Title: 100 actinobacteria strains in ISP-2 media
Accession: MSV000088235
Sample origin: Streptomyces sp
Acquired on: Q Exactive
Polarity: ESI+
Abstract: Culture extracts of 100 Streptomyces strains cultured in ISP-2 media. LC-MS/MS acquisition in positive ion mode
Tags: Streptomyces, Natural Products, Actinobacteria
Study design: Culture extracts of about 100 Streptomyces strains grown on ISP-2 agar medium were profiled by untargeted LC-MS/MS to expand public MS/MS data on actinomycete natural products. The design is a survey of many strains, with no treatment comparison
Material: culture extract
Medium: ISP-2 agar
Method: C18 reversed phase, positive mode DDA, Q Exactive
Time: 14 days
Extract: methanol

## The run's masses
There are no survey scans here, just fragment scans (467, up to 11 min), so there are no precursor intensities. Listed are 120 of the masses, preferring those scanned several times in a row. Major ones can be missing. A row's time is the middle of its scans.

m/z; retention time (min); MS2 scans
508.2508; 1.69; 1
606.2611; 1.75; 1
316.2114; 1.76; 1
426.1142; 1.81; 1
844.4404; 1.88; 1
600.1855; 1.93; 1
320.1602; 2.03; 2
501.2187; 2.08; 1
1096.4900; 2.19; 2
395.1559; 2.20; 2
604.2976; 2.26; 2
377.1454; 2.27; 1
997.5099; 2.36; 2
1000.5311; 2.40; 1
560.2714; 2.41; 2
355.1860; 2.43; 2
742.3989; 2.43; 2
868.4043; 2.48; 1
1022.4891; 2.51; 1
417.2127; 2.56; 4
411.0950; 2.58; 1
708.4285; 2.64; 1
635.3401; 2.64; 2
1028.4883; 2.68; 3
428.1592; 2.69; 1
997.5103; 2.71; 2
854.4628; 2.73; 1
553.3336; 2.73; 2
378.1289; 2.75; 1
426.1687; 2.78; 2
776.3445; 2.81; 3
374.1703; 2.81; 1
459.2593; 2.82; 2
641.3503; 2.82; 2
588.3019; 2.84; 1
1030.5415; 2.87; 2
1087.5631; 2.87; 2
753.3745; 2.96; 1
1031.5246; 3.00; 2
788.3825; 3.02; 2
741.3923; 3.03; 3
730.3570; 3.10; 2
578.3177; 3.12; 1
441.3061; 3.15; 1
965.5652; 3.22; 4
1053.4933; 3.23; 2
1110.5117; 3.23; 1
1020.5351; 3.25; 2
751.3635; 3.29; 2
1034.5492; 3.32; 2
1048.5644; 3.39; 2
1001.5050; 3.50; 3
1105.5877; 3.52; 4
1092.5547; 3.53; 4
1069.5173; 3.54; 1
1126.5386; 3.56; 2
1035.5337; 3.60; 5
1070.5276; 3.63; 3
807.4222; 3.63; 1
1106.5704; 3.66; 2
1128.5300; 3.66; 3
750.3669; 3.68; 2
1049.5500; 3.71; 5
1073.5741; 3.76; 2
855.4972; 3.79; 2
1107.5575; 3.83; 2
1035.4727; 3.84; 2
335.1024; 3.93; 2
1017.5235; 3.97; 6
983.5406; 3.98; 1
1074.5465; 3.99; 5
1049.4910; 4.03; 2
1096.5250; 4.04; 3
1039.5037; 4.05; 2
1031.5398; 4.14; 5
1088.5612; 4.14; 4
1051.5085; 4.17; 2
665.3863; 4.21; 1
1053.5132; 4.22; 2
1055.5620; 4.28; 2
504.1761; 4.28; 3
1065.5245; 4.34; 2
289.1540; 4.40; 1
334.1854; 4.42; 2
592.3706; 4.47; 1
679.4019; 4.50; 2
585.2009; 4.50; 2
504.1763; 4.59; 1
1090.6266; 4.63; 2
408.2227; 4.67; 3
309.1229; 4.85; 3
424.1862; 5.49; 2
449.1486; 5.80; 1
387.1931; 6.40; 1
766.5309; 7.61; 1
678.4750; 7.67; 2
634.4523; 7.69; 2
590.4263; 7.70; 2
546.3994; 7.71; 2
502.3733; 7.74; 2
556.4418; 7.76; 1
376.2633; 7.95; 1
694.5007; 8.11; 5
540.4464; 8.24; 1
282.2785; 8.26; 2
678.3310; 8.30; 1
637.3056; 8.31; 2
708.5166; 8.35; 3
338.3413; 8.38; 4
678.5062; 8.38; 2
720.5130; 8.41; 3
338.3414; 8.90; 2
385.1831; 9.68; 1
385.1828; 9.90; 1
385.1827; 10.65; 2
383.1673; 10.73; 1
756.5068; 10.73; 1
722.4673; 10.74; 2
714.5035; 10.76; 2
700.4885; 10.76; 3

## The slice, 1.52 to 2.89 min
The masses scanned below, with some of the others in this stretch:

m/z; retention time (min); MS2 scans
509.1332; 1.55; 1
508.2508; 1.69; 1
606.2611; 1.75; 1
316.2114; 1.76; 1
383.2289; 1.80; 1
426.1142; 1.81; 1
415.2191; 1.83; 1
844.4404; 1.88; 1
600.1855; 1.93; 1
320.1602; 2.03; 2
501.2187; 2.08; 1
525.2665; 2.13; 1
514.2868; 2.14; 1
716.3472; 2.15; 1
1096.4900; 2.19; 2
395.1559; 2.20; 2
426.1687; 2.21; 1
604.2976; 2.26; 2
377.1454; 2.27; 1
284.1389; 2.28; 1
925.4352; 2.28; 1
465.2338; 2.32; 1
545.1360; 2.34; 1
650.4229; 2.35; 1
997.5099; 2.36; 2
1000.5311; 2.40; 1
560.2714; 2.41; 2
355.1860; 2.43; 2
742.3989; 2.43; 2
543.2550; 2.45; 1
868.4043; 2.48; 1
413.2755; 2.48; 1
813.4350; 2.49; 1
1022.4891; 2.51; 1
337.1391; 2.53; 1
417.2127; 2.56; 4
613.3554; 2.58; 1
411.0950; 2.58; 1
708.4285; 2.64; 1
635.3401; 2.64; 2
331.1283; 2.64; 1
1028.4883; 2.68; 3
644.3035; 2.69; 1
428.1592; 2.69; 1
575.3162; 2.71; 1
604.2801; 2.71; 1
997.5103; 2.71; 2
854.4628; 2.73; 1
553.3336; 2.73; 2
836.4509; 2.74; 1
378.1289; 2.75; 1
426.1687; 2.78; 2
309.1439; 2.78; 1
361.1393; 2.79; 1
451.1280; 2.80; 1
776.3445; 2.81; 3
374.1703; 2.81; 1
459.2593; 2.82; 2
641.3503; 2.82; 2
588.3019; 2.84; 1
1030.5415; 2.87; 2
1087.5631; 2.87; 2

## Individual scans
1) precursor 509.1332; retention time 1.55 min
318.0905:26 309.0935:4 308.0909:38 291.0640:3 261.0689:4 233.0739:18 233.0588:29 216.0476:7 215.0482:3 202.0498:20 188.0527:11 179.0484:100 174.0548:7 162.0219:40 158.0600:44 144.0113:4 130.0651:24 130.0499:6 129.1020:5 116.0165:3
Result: C21H25N4O9S+; most likely C21H24N4O9S as [M+H]+. No structure assigned.
Annotated peaks:
129.1020 C6H13N2O+
130.0499 C5H8NO3+
130.0651 C9H8N+
158.0600 C10H8NO+
162.0219 C5H8NO3S+
174.0548 C10H8NO2+
188.0527 C11H10NS+
216.0476 C12H10NOS+
318.0905 C15H16N3O3S+

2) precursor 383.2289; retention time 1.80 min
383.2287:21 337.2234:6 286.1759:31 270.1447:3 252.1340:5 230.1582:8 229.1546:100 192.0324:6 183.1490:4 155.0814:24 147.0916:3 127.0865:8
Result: C18H31N4O5+; most likely C18H30N4O5 as [M+H]+. No structure assigned.
Annotated peaks:
127.0865 C6H11N2O+
155.0814 C7H11N2O2+
183.1490 C10H19N2O+
229.1546 C11H21N2O3+
252.1340 C12H18N3O3+
286.1759 C13H24N3O4+
337.2234 C17H29N4O3+
383.2287 C18H31N4O5+ (precursor)
Structure candidates for C18H30N4O5 [M+H]+, most likely first:
CCC(C)C(NC(=O)C1CCCN1C(=O)CNC(=O)C1CCCN1)C(=O)O (in silico), p=0.09
CC(C)CC(NC(=O)C1CCCN1C(=O)CNC(=O)C1CCCN1)C(=O)O (in silico), p=0.05
something else, p=0.86

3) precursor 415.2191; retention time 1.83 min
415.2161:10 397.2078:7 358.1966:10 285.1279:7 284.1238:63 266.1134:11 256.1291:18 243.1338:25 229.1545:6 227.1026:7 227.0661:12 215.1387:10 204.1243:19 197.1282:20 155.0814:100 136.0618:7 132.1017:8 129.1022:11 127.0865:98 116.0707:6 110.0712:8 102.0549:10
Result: C18H31N4O7+; most likely C18H30N4O7 as [M+H]+. No structure assigned. Likely class: Polypeptides.
Annotated peaks:
102.0549 C4H8NO2+
110.0712 C5H8N3+
116.0707 C5H10NO2+
127.0865 C6H11N2O+
129.1022 C6H13N2O+
132.1017 C6H14NO2+
155.0814 C7H11N2O2+
197.1282 C10H17N2O2+
215.1387 C10H19N2O3+
227.0661 C9H11N2O5+
227.1026 C10H15N2O4+
229.1545 C11H21N2O3+
243.1338 C11H19N2O4+
256.1291 C11H18N3O4+
266.1134 C12H16N3O4+
284.1238 C12H18N3O5+
358.1966 C16H28N3O6+
397.2078 C18H29N4O6+
415.2161 C18H31N4O7+ (precursor)

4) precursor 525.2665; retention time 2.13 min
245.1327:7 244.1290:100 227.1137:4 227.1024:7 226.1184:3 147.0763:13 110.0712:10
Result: The ion is C23H37N6O8+.
Annotated peaks:
110.0712 C5H8N3+
147.0763 C5H11N2O3+
227.1024 C10H15N2O4+
244.1290 C10H18N3O4+

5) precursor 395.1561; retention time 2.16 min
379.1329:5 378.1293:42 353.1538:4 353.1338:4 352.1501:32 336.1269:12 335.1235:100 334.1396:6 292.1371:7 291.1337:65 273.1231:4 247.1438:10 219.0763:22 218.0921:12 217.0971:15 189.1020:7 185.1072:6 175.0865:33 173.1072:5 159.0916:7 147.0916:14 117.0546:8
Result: C17H23N4O7+; most likely C17H22N4O7 as [M+H]+. No structure assigned.
Annotated peaks:
117.0546 C5H9O3+
147.0916 C9H11N2+
159.0916 C10H11N2+
173.1072 C11H13N2+
175.0865 C10H11N2O+
185.1072 C12H13N2+
189.1020 C11H13N2O+
217.0971 C12H13N2O2+
218.0921 C11H12N3O2+
219.0763 C11H11N2O3+
247.1438 C14H19N2O2+
273.1231 C15H17N2O3+
291.1337 C15H19N2O4+
334.1396 C16H20N3O5+
335.1235 C16H19N2O6+
352.1501 C16H22N3O6+
378.1293 C17H20N3O7+
Structure candidates for C17H22N4O7 [M+H]+, most likely first:
Cc1cc2nc(C(=O)NC(N)=O)c(=O)n(CC(O)C(O)C(O)CO)c2cc1C (in silico), p=0.11
something else, p=0.89

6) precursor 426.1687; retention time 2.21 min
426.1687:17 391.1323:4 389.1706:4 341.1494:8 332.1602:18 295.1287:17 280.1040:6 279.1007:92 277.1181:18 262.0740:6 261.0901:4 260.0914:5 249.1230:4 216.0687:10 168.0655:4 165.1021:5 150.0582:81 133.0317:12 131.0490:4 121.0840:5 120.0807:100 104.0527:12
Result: C19H28N3O6S+; most likely C19H27N3O6S as [M+H]+. No structure assigned.
Annotated peaks:
104.0527 C4H10NS+
120.0807 C8H10N+
133.0317 C5H9O2S+
150.0582 C5H12NO2S+
165.1021 C9H13N2O+
168.0655 C8H10NO3+
216.0687 C9H14NO3S+
262.0740 C10H16NO5S+
277.1181 C14H17N2O4+
295.1287 C14H19N2O5+
332.1602 C17H22N3O4+
341.1494 C19H21N2O4+
426.1687 C19H28N3O6S+ (precursor)
Structure candidates for C19H27N3O6S [M+H]+, most likely first:
CSCCC(NC(=O)CCC(NC(=O)C(N)Cc1ccccc1)C(=O)O)C(=O)O (in silico), p=0.22
Phe-Glu-Met, CSCCC(NC(=O)C(CCC(=O)O)NC(=O)C(N)Cc1ccccc1)C(=O)O, p=0.04
something else, p=0.74

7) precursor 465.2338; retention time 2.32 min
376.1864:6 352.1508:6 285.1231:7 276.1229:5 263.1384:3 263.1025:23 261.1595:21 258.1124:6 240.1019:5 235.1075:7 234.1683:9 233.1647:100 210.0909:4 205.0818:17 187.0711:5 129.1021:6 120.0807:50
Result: C22H33N4O7+; most likely C22H32N4O7 as [M+H]+. No structure assigned. Likely class: Polypeptides.
Annotated peaks:
120.0807 C8H10N+
129.1021 C6H13N2O+
187.0711 C7H11N2O4+
205.0818 C7H13N2O5+
210.0909 C14H12NO+
233.1647 C14H21N2O+
235.1075 C12H15N2O3+
240.1019 C15H14NO2+
258.1124 C15H16NO3+
261.1595 C15H21N2O2+
263.1025 C13H15N2O4+
276.1229 C15H18NO4+
285.1231 C16H17N2O3+
352.1508 C16H22N3O6+
376.1864 C19H26N3O5+
Structure candidates for C22H32N4O7 [M+H]+, most likely first:
CCC(C)C(N)C(=O)NC(Cc1ccccc1)C(=O)NC(CC(=O)O)C(=O)NC(C)C(=O)O (in silico), p=0.07
CC(C)CC(N)C(=O)NC(Cc1ccccc1)C(=O)NC(CC(=O)O)C(=O)NC(C)C(=O)O (in silico), p=0.06
something else, p=0.87

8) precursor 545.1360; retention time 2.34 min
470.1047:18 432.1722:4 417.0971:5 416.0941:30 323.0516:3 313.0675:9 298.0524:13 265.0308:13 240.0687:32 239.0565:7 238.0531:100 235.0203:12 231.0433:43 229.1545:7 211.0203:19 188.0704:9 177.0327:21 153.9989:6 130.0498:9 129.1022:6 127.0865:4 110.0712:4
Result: Losses from the precursor: C2H5NO2 to 470.1047, C5H7NO3 to 416.0941. Low-mass fragments fit 130.0498 C5H8NO3+. Candidate ion formulas, none certain: C20H25N4O14+ 0.10. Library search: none.

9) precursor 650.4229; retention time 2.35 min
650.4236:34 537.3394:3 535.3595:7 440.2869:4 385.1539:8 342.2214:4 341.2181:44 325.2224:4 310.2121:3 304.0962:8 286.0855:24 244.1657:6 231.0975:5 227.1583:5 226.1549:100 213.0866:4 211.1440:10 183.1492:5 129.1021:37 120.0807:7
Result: C32H56N7O7+; most likely C32H55N7O7 as [M+H]+. No structure assigned.
Annotated peaks:
120.0807 C8H10N+
129.1021 C6H13N2O+
183.1492 C10H19N2O+
211.1440 C11H19N2O2+
226.1549 C11H20N3O2+
231.0975 C9H15N2O5+
244.1657 C11H22N3O3+
286.0855 C19H12NO2+
304.0962 C19H14NO3+
341.2181 C16H29N4O4+
440.2869 C21H38N5O5+
535.3595 C27H47N6O5+
650.4236 C32H56N7O7+ (precursor)

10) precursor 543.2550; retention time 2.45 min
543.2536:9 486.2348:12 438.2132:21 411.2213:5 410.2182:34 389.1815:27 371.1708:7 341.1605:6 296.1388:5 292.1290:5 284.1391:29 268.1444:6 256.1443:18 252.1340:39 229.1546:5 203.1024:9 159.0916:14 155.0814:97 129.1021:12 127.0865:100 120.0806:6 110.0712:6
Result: Low-mass fragments fit 159.0916 C10H11N2+, 120.0806 C8H10N+, 110.0712 C5H8N3+. No formula scored well. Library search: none.

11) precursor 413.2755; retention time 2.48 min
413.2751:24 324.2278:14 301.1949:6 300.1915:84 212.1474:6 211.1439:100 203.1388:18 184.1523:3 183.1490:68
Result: C20H37N4O5+; most likely C20H36N4O5 as [M+H]+. No structure assigned. Likely class: Polypeptides.
Annotated peaks:
183.1490 C10H19N2O+
203.1388 C9H19N2O3+
211.1439 C11H19N2O2+
300.1915 C14H26N3O4+
324.2278 C17H30N3O3+
413.2751 C20H37N4O5+ (precursor)

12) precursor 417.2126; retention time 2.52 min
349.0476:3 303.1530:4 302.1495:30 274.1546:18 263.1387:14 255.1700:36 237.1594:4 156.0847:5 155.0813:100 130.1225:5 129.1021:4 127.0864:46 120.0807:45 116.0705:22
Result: C21H29N4O5+; most likely C21H28N4O5 as [M+H]+. No structure assigned.
Annotated peaks:
116.0705 C5H10NO2+
120.0807 C8H10N+
127.0864 C6H11N2O+
130.1225 C7H16NO+
155.0813 C7H11N2O2+
237.1594 C13H21N2O2+
255.1700 C13H23N2O3+
263.1387 C14H19N2O3+
274.1546 C15H20N3O2+
302.1495 C16H20N3O3+
Structure candidates for C21H28N4O5 [M+H]+, most likely first:
NCC(=O)N1CCCC1C(=O)NC(Cc1ccccc1)C(=O)N1CCCC1C(=O)O (in silico), p=0.16
something else, p=0.84

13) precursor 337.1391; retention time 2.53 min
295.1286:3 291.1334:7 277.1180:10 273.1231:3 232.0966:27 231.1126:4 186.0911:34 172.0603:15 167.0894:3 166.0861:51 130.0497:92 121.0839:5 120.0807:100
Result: C16H21N2O6+; most likely C16H20N2O6 as [M+H]+. No structure assigned. Likely class: Carboxylic acids and derivatives.
Annotated peaks:
120.0807 C8H10N+
130.0497 C5H8NO3+
166.0861 C9H12NO2+
172.0603 C7H10NO4+
186.0911 C12H12NO+
232.0966 C13H14NO3+
277.1180 C14H17N2O4+
291.1334 C15H19N2O4+
Structure candidates for C16H20N2O6 [M+H]+, most likely first:
CC(=O)NC(CCC(=O)NC(Cc1ccccc1)C(=O)O)C(=O)O (in silico), p=0.19
something else, p=0.81

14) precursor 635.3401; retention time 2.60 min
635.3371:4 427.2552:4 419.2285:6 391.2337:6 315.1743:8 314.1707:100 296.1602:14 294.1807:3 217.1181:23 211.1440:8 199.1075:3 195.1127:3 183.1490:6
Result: C30H47N6O9+; most likely C30H46N6O9 as [M+H]+. No structure assigned.
Annotated peaks:
183.1490 C10H19N2O+
211.1440 C11H19N2O2+
217.1181 C9H17N2O4+
296.1602 C14H22N3O4+
314.1707 C14H24N3O5+
427.2552 C20H35N4O6+
635.3371 C30H47N6O9+ (precursor)
Structure candidates for C30H46N6O9 [M+H]+, most likely first:
CC(C)CC(NC(=O)C1CCCN1C(=O)C1CCC(=O)N1)C(=O)N1CCCC1C(=O)N1CCCC1C(=O)NC(C(=O)O)C(C)O (in silico), p=0.13
CCC(C)C(NC(=O)C1CCCN1C(=O)C1CCC(=O)N1)C(=O)N1CCCC1C(=O)N1CCCC1C(=O)NC(C(=O)O)C(C)O (in silico), p=0.03
something else, p=0.84

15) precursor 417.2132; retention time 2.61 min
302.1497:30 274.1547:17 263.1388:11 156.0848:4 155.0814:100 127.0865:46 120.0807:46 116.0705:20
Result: C21H29N4O5+; most likely C21H28N4O5 as [M+H]+. No structure assigned.
Annotated peaks:
116.0705 C5H10NO2+
120.0807 C8H10N+
127.0865 C6H11N2O+
155.0814 C7H11N2O2+
263.1388 C14H19N2O3+
274.1547 C15H20N3O2+
302.1497 C16H20N3O3+
Structure candidates for C21H28N4O5 [M+H]+, most likely first:
NCC(=O)N1CCCC1C(=O)NC(Cc1ccccc1)C(=O)N1CCCC1C(=O)O (in silico), p=0.16
something else, p=0.84

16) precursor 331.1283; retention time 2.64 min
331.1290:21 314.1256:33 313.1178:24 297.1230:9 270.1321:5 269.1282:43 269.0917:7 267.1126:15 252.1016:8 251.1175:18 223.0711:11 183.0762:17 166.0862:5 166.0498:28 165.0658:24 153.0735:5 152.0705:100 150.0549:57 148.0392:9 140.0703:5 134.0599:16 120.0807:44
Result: C17H19N2O5+; most likely C17H18N2O5 as [M+H]+. No structure assigned.
Annotated peaks:
120.0807 C8H10N+
134.0599 C8H8NO+
140.0703 C7H10NO2+
148.0392 C8H6NO2+
150.0549 C8H8NO2+
152.0705 C8H10NO2+
165.0658 C8H9N2O2+
166.0498 C8H8NO3+
166.0862 C9H12NO2+
183.0762 C8H11N2O3+
223.0711 C10H11N2O4+
251.1175 C16H15N2O+
252.1016 C16H14NO2+
267.1126 C16H15N2O2+
269.0917 C15H13N2O3+
269.1282 C16H17N2O2+
313.1178 C17H17N2O4+
314.1256 C17H18N2O4+•
331.1290 C17H19N2O5+ (precursor)

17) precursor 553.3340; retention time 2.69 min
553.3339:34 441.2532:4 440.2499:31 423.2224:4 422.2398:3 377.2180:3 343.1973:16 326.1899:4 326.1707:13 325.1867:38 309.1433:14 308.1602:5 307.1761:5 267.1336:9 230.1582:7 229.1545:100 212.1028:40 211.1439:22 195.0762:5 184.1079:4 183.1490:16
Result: C26H45N6O7+; most likely C26H44N6O7 as [M+H]+. No structure assigned.
Annotated peaks:
183.1490 C10H19N2O+
184.1079 C8H14N3O2+
195.0762 C9H11N2O3+
211.1439 C11H19N2O2+
212.1028 C9H14N3O3+
229.1545 C11H21N2O3+
267.1336 C13H19N2O4+
308.1602 C15H22N3O4+
325.1867 C15H25N4O4+
326.1707 C15H24N3O5+
343.1973 C15H27N4O5+
440.2499 C20H34N5O6+
553.3339 C26H45N6O7+ (precursor)

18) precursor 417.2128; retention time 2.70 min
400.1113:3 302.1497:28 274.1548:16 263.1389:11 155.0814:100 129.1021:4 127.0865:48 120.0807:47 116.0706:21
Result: C21H29N4O5+; most likely C21H28N4O5 as [M+H]+. No structure assigned. Likely class: Polypeptides.
Annotated peaks:
116.0706 C5H10NO2+
120.0807 C8H10N+
127.0865 C6H11N2O+
155.0814 C7H11N2O2+
263.1389 C14H19N2O3+
274.1548 C15H20N3O2+
302.1497 C16H20N3O3+
Structure candidates for C21H28N4O5 [M+H]+, most likely first:
NCC(=O)N1CCCC1C(=O)NC(Cc1ccccc1)C(=O)N1CCCC1C(=O)O (in silico), p=0.21
something else, p=0.79

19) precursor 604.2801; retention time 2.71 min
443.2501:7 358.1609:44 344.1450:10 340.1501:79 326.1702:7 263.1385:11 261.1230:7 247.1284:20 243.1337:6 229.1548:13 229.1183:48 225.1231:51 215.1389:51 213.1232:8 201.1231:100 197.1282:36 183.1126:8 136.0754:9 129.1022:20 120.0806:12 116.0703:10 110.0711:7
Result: Low-mass fragments fit 120.0806 C8H10N+, 116.0703 C5H10NO2+, 110.0711 C5H8N3+. No formula scored well. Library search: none.

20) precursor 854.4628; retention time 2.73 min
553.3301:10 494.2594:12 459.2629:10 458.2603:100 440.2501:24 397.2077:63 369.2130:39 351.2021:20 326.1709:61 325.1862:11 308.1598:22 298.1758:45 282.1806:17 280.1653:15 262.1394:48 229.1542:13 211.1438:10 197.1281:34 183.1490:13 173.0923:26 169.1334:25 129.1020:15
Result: No formula scored well. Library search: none.

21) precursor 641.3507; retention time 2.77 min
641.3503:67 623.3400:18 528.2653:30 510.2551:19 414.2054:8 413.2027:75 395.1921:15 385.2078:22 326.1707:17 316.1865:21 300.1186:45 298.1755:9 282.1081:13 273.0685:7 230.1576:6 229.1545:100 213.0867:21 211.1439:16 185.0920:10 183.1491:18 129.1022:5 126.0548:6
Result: C29H49N6O10+; most likely C29H48N6O10 as [M+H]+. No structure assigned.
Annotated peaks:
126.0548 C6H8NO2+
129.1022 C6H13N2O+
183.1491 C10H19N2O+
185.0920 C8H13N2O3+
211.1439 C11H19N2O2+
213.0867 C9H13N2O4+
229.1545 C11H21N2O3+
282.1081 C12H16N3O5+
298.1755 C14H24N3O4+
300.1186 C12H18N3O6+
316.1865 C14H26N3O5+
326.1707 C15H24N3O5+
413.2027 C18H29N4O7+
510.2551 C23H36N5O8+
528.2653 C23H38N5O9+
623.3400 C29H47N6O9+
641.3503 C29H49N6O10+ (precursor)

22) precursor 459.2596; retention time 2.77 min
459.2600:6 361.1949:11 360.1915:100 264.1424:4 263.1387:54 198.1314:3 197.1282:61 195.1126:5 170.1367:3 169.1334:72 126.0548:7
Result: C24H35N4O5+; most likely C24H34N4O5 as [M+H]+. No structure assigned. Likely class: Polypeptides.
Annotated peaks:
126.0548 C6H8NO2+
169.1334 C9H17N2O+
195.1126 C10H15N2O2+
197.1282 C10H17N2O2+
263.1387 C14H19N2O3+
360.1915 C19H26N3O4+
459.2600 C24H35N4O5+ (precursor)
Structure candidates for C24H34N4O5 [M+H]+, most likely first:
CC(C)C(N)C(=O)N1CCCC1C(=O)N1CCCC1C(=O)NC(Cc1ccccc1)C(=O)O (in silico), p=0.23
something else, p=0.77

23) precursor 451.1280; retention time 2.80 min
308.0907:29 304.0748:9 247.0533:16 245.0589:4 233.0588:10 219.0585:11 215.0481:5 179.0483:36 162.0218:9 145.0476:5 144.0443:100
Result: C19H23N4O7S+; most likely C19H22N4O7S as [M+H]+. No structure assigned. Likely class: Carboxylic acids and derivatives.
Annotated peaks:
144.0443 C9H6NO+
162.0218 C5H8NO3S+
219.0585 C11H11N2OS+
247.0533 C12H11N2O2S+
304.0748 C14H14N3O3S+
Structure candidates for C19H22N4O7S [M+H]+, most likely first:
NC(CCC(=O)NC(CSC(=O)c1c[nH]c2ccccc12)C(=O)NCC(=O)O)C(=O)O (in silico), p=0.12
O=C(O)CNC(=O)C(CS)NC(=O)CCC(NC(=O)c1c[nH]c2ccccc12)C(=O)O (in silico), p=0.08
something else, p=0.80

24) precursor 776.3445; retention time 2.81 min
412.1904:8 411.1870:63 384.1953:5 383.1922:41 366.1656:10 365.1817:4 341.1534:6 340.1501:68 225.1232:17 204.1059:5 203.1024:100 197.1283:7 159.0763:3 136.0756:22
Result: C35H50N7O13+; most likely C35H49N7O13 as [M+H]+. No structure assigned. Likely class: Polypeptides.
Annotated peaks:
136.0756 C8H10NO+
197.1283 C10H17N2O2+
203.1024 C8H15N2O4+
225.1232 C11H17N2O3+
Structure candidates for C35H49N7O13 [M+H]+, most likely first:
CC(C)CC(NC(=O)C1CCC(=O)N1)C(=O)NC(CC(=O)O)C(=O)NC(C)C(=O)NC(Cc1ccc(O)cc1)C(=O)N1CCCC1C(=O)NC(CO)C(=O)O (in silico), p=0.10
something else, p=0.90

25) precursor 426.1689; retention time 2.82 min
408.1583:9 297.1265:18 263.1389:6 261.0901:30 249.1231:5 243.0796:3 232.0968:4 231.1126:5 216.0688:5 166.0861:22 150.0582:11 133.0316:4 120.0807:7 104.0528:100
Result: C19H28N3O6S+; most likely C19H27N3O6S as [M+H]+. No structure assigned. Likely class: Carboxylic acids and derivatives.
Annotated peaks:
104.0528 C4H10NS+
120.0807 C8H10N+
150.0582 C5H12NO2S+
166.0861 C9H12NO2+
216.0688 C9H14NO3S+
231.1126 C13H15N2O2+
249.1231 C13H17N2O3+
263.1389 C14H19N2O3+
297.1265 C14H21N2O3S+
408.1583 C19H26N3O5S+
Structure candidates for C19H27N3O6S [M+H]+, most likely first:
CSCCC(NC(=O)CCC(N)C(=O)O)C(=O)NC(Cc1ccccc1)C(=O)O (in silico), p=0.16
something else, p=0.84

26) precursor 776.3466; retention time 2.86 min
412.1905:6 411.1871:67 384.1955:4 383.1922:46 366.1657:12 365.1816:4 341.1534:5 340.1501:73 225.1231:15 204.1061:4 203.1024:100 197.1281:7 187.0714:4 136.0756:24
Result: C35H50N7O13+; most likely C35H49N7O13 as [M+H]+. No structure assigned.
Annotated peaks:
136.0756 C8H10NO+
197.1281 C10H17N2O2+
203.1024 C8H15N2O4+
225.1231 C11H17N2O3+
Structure candidates for C35H49N7O13 [M+H]+, most likely first:
CC(C)CC(NC(=O)C1CCC(=O)N1)C(=O)NC(CC(=O)O)C(=O)NC(C)C(=O)NC(Cc1ccc(O)cc1)C(=O)N1CCCC1C(=O)NC(CO)C(=O)O (in silico), p=0.10
something else, p=0.90

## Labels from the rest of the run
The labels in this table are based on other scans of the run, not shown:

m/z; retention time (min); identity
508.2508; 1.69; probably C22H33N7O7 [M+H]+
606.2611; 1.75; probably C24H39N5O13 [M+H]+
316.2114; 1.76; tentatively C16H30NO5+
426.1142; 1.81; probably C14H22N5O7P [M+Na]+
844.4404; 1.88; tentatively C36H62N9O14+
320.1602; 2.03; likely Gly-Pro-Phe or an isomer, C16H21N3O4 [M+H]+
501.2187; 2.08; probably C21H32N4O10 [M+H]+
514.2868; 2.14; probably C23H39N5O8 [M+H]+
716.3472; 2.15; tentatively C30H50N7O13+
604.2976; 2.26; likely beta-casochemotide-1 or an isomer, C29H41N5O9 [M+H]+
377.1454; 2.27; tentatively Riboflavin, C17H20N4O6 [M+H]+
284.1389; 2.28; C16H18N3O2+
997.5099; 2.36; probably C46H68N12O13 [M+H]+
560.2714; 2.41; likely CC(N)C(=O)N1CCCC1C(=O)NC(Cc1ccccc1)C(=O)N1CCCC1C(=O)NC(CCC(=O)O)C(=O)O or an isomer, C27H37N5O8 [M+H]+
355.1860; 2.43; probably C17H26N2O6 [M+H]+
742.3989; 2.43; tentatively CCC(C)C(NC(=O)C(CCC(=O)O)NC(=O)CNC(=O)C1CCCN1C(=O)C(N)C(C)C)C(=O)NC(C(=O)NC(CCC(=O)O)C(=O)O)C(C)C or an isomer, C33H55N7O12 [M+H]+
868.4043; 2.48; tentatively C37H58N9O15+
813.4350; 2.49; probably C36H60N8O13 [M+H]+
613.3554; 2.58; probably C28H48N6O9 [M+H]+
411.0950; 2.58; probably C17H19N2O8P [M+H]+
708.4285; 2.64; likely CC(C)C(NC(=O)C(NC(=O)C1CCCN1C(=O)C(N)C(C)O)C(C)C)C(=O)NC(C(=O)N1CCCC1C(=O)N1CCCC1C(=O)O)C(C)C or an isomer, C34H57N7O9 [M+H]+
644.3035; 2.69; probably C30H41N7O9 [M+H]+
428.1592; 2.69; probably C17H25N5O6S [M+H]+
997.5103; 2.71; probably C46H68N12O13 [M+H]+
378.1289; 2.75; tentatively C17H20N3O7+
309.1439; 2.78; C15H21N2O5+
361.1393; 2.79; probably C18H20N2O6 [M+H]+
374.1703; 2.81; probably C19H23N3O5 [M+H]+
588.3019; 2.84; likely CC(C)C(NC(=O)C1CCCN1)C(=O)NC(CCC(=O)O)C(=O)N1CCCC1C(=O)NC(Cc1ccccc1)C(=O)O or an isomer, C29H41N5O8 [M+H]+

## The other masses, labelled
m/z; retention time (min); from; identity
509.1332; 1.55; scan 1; probably C21H24N4O9S [M+H]+
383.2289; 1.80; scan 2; probably C18H30N4O5 [M+H]+
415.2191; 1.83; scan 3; probably C18H30N4O7 [M+H]+
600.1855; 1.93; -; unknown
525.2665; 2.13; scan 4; C23H37N6O8+
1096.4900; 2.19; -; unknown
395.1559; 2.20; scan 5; probably C17H22N4O7 [M+H]+
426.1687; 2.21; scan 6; probably C19H27N3O6S [M+H]+
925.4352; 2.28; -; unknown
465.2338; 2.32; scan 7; probably C22H32N4O7 [M+H]+
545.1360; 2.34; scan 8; unknown
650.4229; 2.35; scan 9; probably C32H55N7O7 [M+H]+
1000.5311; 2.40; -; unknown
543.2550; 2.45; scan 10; unknown
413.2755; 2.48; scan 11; probably C20H36N4O5 [M+H]+
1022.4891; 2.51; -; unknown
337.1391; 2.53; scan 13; probably C16H20N2O6 [M+H]+
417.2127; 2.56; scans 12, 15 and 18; probably C21H28N4O5 [M+H]+
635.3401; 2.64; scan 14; probably C30H46N6O9 [M+H]+
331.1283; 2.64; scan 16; probably C17H18N2O5 [M+H]+
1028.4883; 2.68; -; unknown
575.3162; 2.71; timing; probably [M+Na]+ of the molecule that gives 553.3336 (C26H44N6O7)
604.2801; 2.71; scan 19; unknown
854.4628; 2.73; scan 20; unknown
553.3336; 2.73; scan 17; probably C26H44N6O7 [M+H]+
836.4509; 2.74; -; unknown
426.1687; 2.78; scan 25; probably C19H27N3O6S [M+H]+
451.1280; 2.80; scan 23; probably C19H22N4O7S [M+H]+
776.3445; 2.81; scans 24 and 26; probably C35H49N7O13 [M+H]+
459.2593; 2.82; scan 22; probably C24H34N4O5 [M+H]+
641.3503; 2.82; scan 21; probably C29H48N6O10 [M+H]+
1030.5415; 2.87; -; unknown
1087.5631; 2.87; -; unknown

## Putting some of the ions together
- At 2.73 min, 2 masses probably come from one molecule, C26H44N6O7: 553.3336 [M+H]+ and 575.3162 [M+Na]+.